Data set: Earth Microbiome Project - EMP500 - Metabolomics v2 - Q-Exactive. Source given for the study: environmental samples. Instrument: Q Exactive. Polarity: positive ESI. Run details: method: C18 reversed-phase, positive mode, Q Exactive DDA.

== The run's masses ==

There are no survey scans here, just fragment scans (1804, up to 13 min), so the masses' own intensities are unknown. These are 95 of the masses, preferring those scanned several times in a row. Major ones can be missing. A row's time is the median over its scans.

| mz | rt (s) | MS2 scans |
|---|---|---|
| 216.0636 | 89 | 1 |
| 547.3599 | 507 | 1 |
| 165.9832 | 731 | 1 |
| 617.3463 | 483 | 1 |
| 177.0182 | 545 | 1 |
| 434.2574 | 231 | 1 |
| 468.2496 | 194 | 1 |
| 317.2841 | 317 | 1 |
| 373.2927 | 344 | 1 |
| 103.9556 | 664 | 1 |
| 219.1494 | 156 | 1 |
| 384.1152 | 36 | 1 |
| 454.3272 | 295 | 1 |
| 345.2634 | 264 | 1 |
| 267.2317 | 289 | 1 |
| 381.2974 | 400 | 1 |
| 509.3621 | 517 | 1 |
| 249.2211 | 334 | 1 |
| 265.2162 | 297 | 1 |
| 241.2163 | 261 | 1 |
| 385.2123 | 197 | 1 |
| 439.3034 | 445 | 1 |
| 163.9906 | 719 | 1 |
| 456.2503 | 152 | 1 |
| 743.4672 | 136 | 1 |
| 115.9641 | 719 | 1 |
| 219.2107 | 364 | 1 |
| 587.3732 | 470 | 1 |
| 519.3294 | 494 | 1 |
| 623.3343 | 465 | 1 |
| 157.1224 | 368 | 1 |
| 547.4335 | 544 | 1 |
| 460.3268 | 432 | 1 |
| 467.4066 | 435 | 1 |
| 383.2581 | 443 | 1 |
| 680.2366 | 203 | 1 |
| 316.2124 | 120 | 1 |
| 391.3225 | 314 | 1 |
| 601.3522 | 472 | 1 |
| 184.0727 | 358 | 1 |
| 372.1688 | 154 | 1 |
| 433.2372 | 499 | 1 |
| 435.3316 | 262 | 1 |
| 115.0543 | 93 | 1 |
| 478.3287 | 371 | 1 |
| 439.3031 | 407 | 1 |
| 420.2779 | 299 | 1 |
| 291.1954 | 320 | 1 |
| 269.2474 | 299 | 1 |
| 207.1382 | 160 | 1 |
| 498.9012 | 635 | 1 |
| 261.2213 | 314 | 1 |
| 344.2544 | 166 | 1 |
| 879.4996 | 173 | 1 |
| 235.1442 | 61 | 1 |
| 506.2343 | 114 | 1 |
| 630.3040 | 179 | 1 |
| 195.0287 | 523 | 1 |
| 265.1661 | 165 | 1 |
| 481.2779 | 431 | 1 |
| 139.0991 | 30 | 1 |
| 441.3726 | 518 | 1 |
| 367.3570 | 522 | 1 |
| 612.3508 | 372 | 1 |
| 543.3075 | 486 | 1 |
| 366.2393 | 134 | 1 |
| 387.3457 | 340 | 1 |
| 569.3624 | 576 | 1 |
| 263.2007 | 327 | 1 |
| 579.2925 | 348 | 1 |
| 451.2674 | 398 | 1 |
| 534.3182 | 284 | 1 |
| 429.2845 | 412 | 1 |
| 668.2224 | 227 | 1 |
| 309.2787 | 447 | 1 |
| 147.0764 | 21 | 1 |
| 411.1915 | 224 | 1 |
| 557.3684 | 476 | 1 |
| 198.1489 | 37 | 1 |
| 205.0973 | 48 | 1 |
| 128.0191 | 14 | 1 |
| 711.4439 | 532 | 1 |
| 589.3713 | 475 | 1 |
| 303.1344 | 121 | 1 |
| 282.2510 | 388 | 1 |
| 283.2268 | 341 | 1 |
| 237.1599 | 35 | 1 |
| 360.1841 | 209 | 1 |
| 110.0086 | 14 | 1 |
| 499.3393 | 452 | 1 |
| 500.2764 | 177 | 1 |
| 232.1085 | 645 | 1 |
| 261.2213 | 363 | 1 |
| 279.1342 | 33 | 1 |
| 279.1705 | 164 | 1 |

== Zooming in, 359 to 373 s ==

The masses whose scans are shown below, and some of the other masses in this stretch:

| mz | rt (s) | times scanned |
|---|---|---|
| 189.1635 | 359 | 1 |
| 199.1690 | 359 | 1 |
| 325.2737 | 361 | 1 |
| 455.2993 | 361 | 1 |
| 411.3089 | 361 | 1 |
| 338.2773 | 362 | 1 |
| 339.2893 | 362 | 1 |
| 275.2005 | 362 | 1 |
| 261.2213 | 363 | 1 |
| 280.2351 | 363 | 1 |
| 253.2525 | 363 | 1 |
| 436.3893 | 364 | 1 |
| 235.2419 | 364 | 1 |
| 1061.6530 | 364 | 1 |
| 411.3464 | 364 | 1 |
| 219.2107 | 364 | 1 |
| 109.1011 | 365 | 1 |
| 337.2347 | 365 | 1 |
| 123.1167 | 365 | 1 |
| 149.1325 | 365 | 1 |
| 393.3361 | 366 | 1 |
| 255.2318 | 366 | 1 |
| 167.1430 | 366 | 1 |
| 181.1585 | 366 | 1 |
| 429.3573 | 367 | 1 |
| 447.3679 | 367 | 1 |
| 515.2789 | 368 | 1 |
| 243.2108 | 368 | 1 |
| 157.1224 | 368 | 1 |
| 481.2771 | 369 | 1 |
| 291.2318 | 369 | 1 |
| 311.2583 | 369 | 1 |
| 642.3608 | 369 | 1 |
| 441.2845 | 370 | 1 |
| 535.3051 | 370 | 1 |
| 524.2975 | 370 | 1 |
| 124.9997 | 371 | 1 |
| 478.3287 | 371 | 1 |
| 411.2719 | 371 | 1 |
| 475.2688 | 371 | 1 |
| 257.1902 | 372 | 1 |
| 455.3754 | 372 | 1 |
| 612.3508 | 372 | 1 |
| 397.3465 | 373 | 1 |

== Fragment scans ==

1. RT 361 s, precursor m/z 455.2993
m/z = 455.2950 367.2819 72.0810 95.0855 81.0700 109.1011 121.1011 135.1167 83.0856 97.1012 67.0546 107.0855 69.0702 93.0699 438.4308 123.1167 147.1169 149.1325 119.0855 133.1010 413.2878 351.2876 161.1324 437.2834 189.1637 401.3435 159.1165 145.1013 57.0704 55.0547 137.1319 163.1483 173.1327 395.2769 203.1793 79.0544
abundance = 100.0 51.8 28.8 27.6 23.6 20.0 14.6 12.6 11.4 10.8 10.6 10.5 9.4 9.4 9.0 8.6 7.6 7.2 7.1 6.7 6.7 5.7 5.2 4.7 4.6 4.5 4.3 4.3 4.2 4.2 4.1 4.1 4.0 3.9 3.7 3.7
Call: Neutral losses: C2H2O to 413.2878. Low-mass fragments fit 173.1327 C13H17+, 163.1483 C12H19+, 161.1324 C12H17+, 159.1165 C12H15+, 149.1325 C11H17+, 147.1169 C11H15+, 145.1013 C11H13+, 133.1010 C10H13+, 123.1167 C9H15+, 119.0855 C9H11+, 109.1011 C8H13+, 107.0855 C8H11+, 97.1012 C7H13+, 95.0855 C7H11+, 93.0699 C7H9+, 83.0856 C6H11+, 81.0700 C6H9+, 79.0544 C6H7+, 72.0810 C4H10N+, 69.0702 C5H9+, 67.0546 C5H7+, 57.0704 C4H9+, 55.0547 C4H7+.

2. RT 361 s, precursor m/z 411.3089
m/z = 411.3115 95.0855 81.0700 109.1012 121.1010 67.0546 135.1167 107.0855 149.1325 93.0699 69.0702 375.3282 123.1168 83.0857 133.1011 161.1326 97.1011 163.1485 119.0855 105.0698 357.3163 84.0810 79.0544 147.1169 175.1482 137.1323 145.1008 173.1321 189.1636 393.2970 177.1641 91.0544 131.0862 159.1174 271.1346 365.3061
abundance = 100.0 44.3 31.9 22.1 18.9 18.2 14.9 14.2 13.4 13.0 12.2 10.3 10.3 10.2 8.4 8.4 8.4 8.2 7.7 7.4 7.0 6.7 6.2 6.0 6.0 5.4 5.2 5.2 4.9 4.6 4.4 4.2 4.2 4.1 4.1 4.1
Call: Low-mass fragments fit 173.1321 C13H17+, 163.1485 C12H19+, 161.1326 C12H17+, 149.1325 C11H17+, 147.1169 C11H15+, 145.1008 C11H13+, 137.1323 C10H17+, 133.1011 C10H13+, 123.1168 C9H15+, 119.0855 C9H11+, 109.1012 C8H13+, 107.0855 C8H11+, 105.0698 C8H9+, 97.1011 C7H13+, 95.0855 C7H11+, 93.0699 C7H9+, 91.0544 C7H7+, 84.0810 C5H10N+, 83.0857 C6H11+, 81.0700 C6H9+, 79.0544 C6H7+, 69.0702 C5H9+, 67.0546 C5H7+.

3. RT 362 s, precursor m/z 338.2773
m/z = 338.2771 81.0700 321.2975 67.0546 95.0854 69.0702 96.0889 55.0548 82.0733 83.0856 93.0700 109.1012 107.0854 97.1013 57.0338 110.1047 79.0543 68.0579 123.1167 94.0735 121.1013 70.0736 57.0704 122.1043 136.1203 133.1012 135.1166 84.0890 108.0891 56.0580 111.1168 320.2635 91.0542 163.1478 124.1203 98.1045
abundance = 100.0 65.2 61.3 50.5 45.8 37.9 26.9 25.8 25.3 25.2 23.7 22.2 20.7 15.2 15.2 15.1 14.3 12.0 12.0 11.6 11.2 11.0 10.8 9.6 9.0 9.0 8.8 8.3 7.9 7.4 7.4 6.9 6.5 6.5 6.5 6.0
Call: Tentatively the lipid MG 18:2 (C21H38O4, [M+H-H2O]+). The selected precursor is its M+1 isotope peak. Confidence 0.65.

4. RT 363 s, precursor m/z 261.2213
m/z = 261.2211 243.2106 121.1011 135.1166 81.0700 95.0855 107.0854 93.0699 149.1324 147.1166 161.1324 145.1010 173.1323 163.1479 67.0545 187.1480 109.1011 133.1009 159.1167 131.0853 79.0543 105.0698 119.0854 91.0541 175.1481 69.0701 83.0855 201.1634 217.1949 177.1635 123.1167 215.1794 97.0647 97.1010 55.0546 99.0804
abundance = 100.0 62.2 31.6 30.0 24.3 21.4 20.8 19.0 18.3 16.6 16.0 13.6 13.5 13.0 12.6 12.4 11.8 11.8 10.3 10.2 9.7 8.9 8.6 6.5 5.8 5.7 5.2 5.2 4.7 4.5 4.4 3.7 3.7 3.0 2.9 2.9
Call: Tentatively the lipid FA 18:3 (C18H30O2, [M+H-H2O]+). Confidence 0.54.
Fragment ions: 55.0546: C4H7+; 67.0545: C5H7+; 69.0701: C5H9+; 79.0543: C6H7+; 81.0700: C6H9+; 83.0855: C6H11+; 91.0541: C7H7+; 93.0699: C7H9+; 95.0855: C7H11+; 97.0647: C6H9O+; 97.1010: C7H13+; 99.0804: C6H11O+; 105.0698: C8H9+; 107.0854: C8H11+; 109.1011: C8H13+; 119.0854: C9H11+; 123.1167: C9H15+; 131.0853: C10H11+; 133.1009: C10H13+; 145.1010: C11H13+; 147.1166: C11H15+; 149.1324: C11H17+; 159.1167: C12H15+; 161.1324: C12H17+; 163.1479: C12H19+ (loss of C6H10O); 173.1323: C13H17+ (loss of C5H12O); 175.1481: C13H19+ (loss of C5H10O); 177.1635: C13H21+ (loss of C5H8O); 187.1480: C14H19+ (loss of C4H10O); 201.1634: C15H21+ (loss of C3H8O); 215.1794: C16H23+ (loss of C2H6O); 217.1949: C16H25+ (loss of C2H4O); 243.2106: C18H27+ (loss of H2O); 261.2211: precursor

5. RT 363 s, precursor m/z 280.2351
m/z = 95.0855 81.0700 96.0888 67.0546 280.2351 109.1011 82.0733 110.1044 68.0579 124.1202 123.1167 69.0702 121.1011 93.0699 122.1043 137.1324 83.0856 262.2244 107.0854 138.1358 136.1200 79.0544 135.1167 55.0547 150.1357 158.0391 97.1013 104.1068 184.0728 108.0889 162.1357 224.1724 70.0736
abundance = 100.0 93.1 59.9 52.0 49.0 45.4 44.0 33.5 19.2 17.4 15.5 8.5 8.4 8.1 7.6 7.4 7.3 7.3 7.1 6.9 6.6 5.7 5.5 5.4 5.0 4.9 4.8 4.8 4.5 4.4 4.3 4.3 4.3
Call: Composition C18H31O2+; not identified further. Confidence 0.98. Class: Fatty Acyls. The selected precursor is its M+1 isotope peak.

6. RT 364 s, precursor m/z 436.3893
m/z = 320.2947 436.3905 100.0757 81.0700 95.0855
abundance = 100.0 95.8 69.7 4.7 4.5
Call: C26H50N3O2+; most likely C26H49N3O2 as [M+H]+. No structure assigned. Confidence 0.97.
Ranked candidates for C26H49N3O2 [M+H]+: CCCCCC=CCC=CCCCCCCCC(=O)NCCCNCCCNC(C)=O (in silico) (0.19); not listed (0.81)
Fragment ions: 81.0700: C6H9+; 95.0855: C7H11+; 100.0757: C5H10NO+; 320.2947: C21H38NO+; 436.3905: precursor

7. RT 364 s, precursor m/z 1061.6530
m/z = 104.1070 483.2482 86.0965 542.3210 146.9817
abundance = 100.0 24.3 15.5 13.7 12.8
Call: Composition C52H100N2NaO14P2+; not identified further. Confidence 0.91. Class: Glycerophospholipids.
Fragment ions: 86.0965: C5H12N+; 104.1070: C5H14NO+; 146.9817: C2H5NaO4P+

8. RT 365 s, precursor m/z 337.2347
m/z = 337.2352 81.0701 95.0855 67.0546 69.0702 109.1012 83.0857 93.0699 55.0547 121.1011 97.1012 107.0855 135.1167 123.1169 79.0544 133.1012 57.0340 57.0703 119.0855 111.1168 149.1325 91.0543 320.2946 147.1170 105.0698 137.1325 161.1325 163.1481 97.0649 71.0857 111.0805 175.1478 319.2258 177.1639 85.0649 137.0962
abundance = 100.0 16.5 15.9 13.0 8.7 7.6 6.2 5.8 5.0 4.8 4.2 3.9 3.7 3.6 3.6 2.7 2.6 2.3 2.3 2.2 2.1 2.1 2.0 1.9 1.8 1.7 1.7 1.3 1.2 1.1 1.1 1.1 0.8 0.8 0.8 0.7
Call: Ion formula probably C18H34NaO4+. Confidence 0.53.
Fragment ions: 55.0547: C4H7+; 57.0340: C3H5O+; 57.0703: C4H9+; 67.0546: C5H7+; 69.0702: C5H9+; 71.0857: C5H11+; 79.0544: C6H7+; 81.0701: C6H9+; 83.0857: C6H11+; 85.0649: C5H9O+; 91.0543: C7H7+; 93.0699: C7H9+; 95.0855: C7H11+; 97.0649: C6H9O+; 97.1012: C7H13+; 105.0698: C8H9+; 107.0855: C8H11+; 109.1012: C8H13+; 111.0805: C7H11O+; 111.1168: C8H15+; 119.0855: C9H11+; 123.1169: C9H15+; 133.1012: C10H13+; 137.0962: C9H13O+; 137.1325: C10H17+; 147.1170: C11H15+; 149.1325: C11H17+; 161.1325: C12H17+; 163.1481: C12H19+; 175.1478: C13H19+; 177.1639: C13H21+; 337.2352: precursor

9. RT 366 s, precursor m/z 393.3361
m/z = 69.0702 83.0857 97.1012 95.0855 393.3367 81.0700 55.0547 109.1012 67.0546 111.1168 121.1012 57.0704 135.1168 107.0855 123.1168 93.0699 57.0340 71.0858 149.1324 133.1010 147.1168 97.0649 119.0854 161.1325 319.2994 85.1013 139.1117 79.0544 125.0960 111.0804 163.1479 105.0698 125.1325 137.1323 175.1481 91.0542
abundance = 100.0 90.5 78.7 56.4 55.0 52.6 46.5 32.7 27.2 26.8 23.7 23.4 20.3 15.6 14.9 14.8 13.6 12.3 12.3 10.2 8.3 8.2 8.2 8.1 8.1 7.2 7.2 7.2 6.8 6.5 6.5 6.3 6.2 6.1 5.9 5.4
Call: Composition C25H45O3+; not identified further. Confidence 1.00. Class: Glycerolipids.
Fragment ions: 55.0547: C4H7+; 57.0340: C3H5O+; 57.0704: C4H9+; 67.0546: C5H7+; 69.0702: C5H9+; 71.0858: C5H11+; 79.0544: C6H7+; 81.0700: C6H9+; 83.0857: C6H11+; 85.1013: C6H13+; 91.0542: C7H7+; 93.0699: C7H9+; 95.0855: C7H11+; 97.0649: C6H9O+; 97.1012: C7H13+; 105.0698: C8H9+; 107.0855: C8H11+; 109.1012: C8H13+; 111.0804: C7H11O+; 111.1168: C8H15+; 119.0854: C9H11+; 123.1168: C9H15+; 125.0960: C8H13O+; 125.1325: C9H17+; 133.1010: C10H13+; 137.1323: C10H17+; 139.1117: C9H15O+; 147.1168: C11H15+; 149.1324: C11H17+; 161.1325: C12H17+; 163.1479: C12H19+; 175.1481: C13H19+; 319.2994: C22H39O+ (loss of C3H6O2); 393.3367: precursor

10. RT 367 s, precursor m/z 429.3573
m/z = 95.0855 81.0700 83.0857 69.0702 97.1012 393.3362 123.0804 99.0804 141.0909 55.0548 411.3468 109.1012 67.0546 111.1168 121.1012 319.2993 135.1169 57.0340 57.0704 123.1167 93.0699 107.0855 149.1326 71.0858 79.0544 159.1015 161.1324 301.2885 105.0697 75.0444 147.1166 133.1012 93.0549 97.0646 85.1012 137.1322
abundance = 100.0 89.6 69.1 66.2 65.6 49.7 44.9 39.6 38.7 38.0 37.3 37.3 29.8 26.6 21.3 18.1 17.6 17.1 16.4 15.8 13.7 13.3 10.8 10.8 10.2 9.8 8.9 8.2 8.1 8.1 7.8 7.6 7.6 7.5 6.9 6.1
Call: Tentatively the lipid MG 22:1;O (C25H48O5, [M+H]+). Confidence 0.59.
Fragment ions: 55.0548: C4H7+; 57.0340: C3H5O+; 57.0704: C4H9+; 67.0546: C5H7+; 69.0702: C5H9+; 71.0858: C5H11+; 75.0444: C3H7O2+; 79.0544: C6H7+; 81.0700: C6H9+; 83.0857: C6H11+; 85.1012: C6H13+; 93.0549: C3H9O3+; 93.0699: C7H9+; 95.0855: C7H11+; 97.0646: C6H9O+; 97.1012: C7H13+; 99.0804: C6H11O+; 105.0697: C8H9+; 107.0855: C8H11+; 109.1012: C8H13+; 111.1168: C8H15+; 123.0804: C8H11O+; 123.1167: C9H15+; 133.1012: C10H13+; 137.1322: C10H17+; 141.0909: C8H13O2+; 147.1166: C11H15+; 149.1326: C11H17+; 159.1015: C8H15O3+; 161.1324: C12H17+; 301.2885: C22H37+; 319.2993: C22H39O+; 393.3362: C25H45O3+ (loss of 2 H2O); 411.3468: C25H47O4+ (loss of H2O)

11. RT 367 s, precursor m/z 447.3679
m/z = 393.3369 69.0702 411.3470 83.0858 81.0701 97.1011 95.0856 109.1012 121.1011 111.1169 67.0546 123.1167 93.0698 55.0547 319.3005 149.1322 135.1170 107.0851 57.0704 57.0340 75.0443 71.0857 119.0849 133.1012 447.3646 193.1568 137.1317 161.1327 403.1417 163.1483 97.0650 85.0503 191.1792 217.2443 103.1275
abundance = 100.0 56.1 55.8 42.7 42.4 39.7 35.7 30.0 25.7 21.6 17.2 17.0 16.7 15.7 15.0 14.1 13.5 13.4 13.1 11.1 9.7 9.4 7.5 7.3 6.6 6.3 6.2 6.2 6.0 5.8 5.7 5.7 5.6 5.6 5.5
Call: Tentatively the lipid MG 22:0;O2 (C25H50O6, [M+H]+). Confidence 0.60.
Fragment ions: 55.0547: C4H7+; 57.0340: C3H5O+; 57.0704: C4H9+; 67.0546: C5H7+; 69.0702: C5H9+; 71.0857: C5H11+; 75.0443: C3H7O2+; 81.0701: C6H9+; 83.0858: C6H11+; 93.0698: C7H9+; 95.0856: C7H11+; 97.0650: C6H9O+; 97.1011: C7H13+; 107.0851: C8H11+; 109.1012: C8H13+; 111.1169: C8H15+; 119.0849: C9H11+; 123.1167: C9H15+; 133.1012: C10H13+; 137.1317: C10H17+; 149.1322: C11H17+; 161.1327: C12H17+; 163.1483: C12H19+; 191.1792: C14H23+; 319.3005: C22H39O+; 393.3369: C25H45O3+ (loss of 3 H2O); 411.3470: C25H47O4+ (loss of 2 H2O); 447.3646: precursor

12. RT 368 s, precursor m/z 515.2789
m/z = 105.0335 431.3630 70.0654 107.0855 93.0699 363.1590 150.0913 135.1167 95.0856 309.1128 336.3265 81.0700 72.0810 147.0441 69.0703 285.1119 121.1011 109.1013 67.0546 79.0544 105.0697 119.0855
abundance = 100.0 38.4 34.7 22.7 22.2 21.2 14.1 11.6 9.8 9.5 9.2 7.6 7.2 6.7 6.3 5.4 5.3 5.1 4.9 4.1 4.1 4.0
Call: Low-mass fragments fit 150.0913 C9H12NO+, 109.1013 C8H13+, 107.0855 C8H11+, 95.0856 C7H11+, 93.0699 C7H9+, 81.0700 C6H9+, 72.0810 C4H10N+, 70.0654 C4H8N+, 69.0703 C5H9+.

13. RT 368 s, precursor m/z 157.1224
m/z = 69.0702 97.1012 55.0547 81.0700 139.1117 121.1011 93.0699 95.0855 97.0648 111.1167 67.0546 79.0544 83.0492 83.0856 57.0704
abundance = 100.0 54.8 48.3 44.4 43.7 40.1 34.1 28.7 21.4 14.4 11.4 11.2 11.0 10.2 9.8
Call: Tentatively Delta-nonalactone, CCCCC1CCCC(=O)O1 or a related isomer (C9H16O2, [M+H]+). Confidence 0.50.
Ranked candidates for C9H16O2 [M+H]+: Delta-nonalactone, CCCCC1CCCC(=O)O1 (0.14); -Nonanolactone, CCCCCC1CCC(=O)O1 (0.14); 3-Methyl-4-octanolide, CCCCC1OC(=O)CC1C (0.05); 4-Hydroxynonenal, CCCCCC(O)C=CC=O (0.03); not listed (0.64)
Fragment ions: 55.0547: C4H7+; 57.0704: C4H9+; 67.0546: C5H7+ (loss of C4H10O2); 69.0702: C5H9+ (loss of C4H8O2); 79.0544: C6H7+; 81.0700: C6H9+ (loss of C3H8O2); 83.0492: C5H7O+ (loss of C4H10O); 83.0856: C6H11+ (loss of C3H6O2); 93.0699: C7H9+; 95.0855: C7H11+ (loss of C2H6O2); 97.0648: C6H9O+ (loss of C3H8O); 97.1012: C7H13+ (loss of C2H4O2); 111.1167: C8H15+ (loss of CH2O2); 139.1117: C9H15O+ (loss of H2O)

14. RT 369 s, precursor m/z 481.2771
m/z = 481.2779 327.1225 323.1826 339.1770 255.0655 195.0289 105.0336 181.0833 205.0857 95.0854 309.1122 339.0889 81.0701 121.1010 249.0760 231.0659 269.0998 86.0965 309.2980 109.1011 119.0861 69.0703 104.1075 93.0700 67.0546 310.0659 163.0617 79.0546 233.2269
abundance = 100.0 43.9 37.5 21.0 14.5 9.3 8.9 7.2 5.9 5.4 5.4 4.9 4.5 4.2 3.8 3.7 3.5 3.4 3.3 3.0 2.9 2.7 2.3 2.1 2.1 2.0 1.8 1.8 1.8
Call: Low-mass fragments fit 109.1011 C8H13+, 104.1075 C5H14NO+, 95.0854 C7H11+, 86.0965 C5H12N+, 81.0701 C6H9+, 69.0703 C5H9+.

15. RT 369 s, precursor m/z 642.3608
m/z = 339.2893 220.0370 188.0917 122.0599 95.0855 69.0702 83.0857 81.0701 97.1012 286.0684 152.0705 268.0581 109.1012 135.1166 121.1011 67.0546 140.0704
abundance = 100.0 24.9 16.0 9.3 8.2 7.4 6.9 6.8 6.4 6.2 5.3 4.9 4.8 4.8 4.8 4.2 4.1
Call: Ion C29H57NO12P+; neutral C29H56NO12P, RDBE 3; structure open.
Fragment ions: 67.0546: C5H7+; 69.0702: C5H9+; 81.0701: C6H9+; 83.0857: C6H11+; 95.0855: C7H11+; 97.1012: C7H13+; 109.1012: C8H13+; 122.0599: C7H8NO+; 140.0704: C7H10NO2+; 152.0705: C8H10NO2+; 188.0917: C8H14NO4+; 220.0370: C7H11NO5P+; 268.0581: C8H15NO7P+; 286.0684: C8H17NO8P+; 339.2893: C21H39O3+

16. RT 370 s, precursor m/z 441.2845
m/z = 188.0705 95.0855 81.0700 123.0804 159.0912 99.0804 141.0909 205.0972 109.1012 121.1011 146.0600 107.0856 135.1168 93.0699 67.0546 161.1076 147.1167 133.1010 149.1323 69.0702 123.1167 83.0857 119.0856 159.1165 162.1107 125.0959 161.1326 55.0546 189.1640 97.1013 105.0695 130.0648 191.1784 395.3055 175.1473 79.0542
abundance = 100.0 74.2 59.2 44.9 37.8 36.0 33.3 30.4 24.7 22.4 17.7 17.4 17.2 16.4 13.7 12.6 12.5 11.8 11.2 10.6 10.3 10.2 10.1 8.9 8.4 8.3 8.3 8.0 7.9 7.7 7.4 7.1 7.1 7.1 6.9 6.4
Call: Ion formula probably C24H41O7+. Confidence 0.86.
Fragment ions: 55.0546: C4H7+; 67.0546: C5H7+; 69.0702: C5H9+; 79.0542: C6H7+; 81.0700: C6H9+; 83.0857: C6H11+; 93.0699: C7H9+; 95.0855: C7H11+; 97.1013: C7H13+; 99.0804: C6H11O+; 105.0695: C8H9+; 107.0856: C8H11+; 109.1012: C8H13+; 119.0856: C9H11+; 123.0804: C8H11O+; 123.1167: C9H15+; 125.0959: C8H13O+; 133.1010: C10H13+; 141.0909: C8H13O2+; 147.1167: C11H15+; 149.1323: C11H17+; 159.1165: C12H15+; 161.1326: C12H17+; 175.1473: C13H19+; 189.1640: C14H21+

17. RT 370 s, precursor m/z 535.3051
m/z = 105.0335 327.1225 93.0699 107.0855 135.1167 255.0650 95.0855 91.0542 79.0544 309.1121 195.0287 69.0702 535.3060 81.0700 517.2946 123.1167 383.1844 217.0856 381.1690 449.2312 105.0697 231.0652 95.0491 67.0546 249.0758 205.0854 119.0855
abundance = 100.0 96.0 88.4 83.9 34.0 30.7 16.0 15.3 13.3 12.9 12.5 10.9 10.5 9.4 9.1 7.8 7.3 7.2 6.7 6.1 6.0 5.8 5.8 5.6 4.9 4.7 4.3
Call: Ion formula probably C33H43O6+. Confidence 0.70.
Fragment ions: 67.0546: C5H7+; 69.0702: C5H9+; 79.0544: C6H7+; 81.0700: C6H9+; 91.0542: C7H7+; 93.0699: C7H9+; 95.0491: C6H7O+; 95.0855: C7H11+; 105.0335: C7H5O+; 105.0697: C8H9+; 107.0855: C8H11+; 119.0855: C9H11+; 123.1167: C9H15+; 195.0287: C9H7O5+; 205.0854: C12H13O3+; 217.0856: C13H13O3+; 231.0652: C13H11O4+; 249.0758: C13H13O5+; 255.0650: C15H11O4+; 309.1121: C19H17O4+; 327.1225: C19H19O5+; 381.1690: C23H25O5+; 383.1844: C23H27O5+; 449.2312: C28H33O5+ (loss of C5H10O); 517.2946: C33H41O5+ (loss of H2O); 535.3060: precursor

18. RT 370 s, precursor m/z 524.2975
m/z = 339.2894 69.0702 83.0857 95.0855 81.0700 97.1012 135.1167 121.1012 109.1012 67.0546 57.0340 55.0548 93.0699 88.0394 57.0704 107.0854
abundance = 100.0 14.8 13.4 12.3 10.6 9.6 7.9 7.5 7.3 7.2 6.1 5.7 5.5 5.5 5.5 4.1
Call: Composition C24H47NO9P+; not identified further. Confidence 1.00. Class: Glycerophospholipids.
Fragment ions: 55.0548: C4H7+; 57.0340: C3H5O+; 57.0704: C4H9+; 67.0546: C5H7+; 69.0702: C5H9+; 81.0700: C6H9+; 83.0857: C6H11+; 88.0394: C3H6NO2+; 93.0699: C7H9+; 95.0855: C7H11+; 97.1012: C7H13+; 107.0854: C8H11+; 109.1012: C8H13+; 339.2894: C21H39O3+

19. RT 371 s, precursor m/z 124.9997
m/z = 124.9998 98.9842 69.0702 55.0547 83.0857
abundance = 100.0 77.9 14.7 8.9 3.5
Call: Likely inorganic or metal-containing ion. Confidence 0.80.

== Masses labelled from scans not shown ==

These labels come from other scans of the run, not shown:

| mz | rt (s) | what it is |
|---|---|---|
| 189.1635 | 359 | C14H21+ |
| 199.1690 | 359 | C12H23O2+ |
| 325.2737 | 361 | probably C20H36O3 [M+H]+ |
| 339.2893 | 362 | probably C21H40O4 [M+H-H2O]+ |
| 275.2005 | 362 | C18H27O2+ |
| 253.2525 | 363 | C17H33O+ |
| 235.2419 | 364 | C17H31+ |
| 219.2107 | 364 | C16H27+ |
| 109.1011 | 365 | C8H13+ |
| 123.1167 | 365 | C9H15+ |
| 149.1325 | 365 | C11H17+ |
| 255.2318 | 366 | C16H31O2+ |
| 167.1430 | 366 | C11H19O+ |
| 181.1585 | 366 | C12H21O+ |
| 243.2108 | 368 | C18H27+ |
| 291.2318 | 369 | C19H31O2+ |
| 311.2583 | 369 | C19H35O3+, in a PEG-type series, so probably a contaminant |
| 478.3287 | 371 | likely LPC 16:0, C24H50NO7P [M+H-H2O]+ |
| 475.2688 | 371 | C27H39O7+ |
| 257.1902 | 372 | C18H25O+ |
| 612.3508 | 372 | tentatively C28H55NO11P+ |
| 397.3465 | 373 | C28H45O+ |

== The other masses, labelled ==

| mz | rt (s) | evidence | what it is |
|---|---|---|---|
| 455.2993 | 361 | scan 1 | unlabelled |
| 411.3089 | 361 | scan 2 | unlabelled |
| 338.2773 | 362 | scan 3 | perhaps an isotope peak of C21H37O3+ |
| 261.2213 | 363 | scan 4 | tentatively FA 18:3, C18H30O2 [M+H-H2O]+ |
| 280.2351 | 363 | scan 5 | perhaps an isotope peak of C18H31O2+ |
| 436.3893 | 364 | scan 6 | probably C26H49N3O2 [M+H]+ |
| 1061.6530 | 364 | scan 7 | C52H100N2NaO14P2+ |
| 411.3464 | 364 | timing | probably [M+H-H2O]+ of the molecule that gives 429.3573 (tentatively MG 22:1;O) |
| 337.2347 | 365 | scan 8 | tentatively C18H34NaO4+ |
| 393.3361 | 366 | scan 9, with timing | probably [M+H-2H2O]+ of the molecule that gives 429.3573 (tentatively MG 22:1;O) |
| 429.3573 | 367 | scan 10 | tentatively MG 22:1;O, C25H48O5 [M+H]+ |
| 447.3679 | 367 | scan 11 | tentatively MG 22:0;O2, C25H50O6 [M+H]+ |
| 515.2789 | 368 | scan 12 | unlabelled |
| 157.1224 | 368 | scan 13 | tentatively Delta-nonalactone or an isomer, C9H16O2 [M+H]+ |
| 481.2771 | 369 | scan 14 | unlabelled |
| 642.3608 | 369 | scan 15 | C29H57NO12P+ |
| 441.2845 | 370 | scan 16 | tentatively C24H41O7+ |
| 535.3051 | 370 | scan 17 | tentatively C33H43O6+ |
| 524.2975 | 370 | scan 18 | C24H47NO9P+ |
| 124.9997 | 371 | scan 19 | probably an inorganic or metal-containing ion |
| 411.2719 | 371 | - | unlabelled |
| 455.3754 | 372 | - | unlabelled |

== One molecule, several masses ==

- At 367 s, 3 masses probably come from one molecule, tentatively MG 22:1;O (C25H48O5): 429.3573 [M+H]+, 411.3464 [M+H-H2O]+ and 393.3361 [M+H-2H2O]+.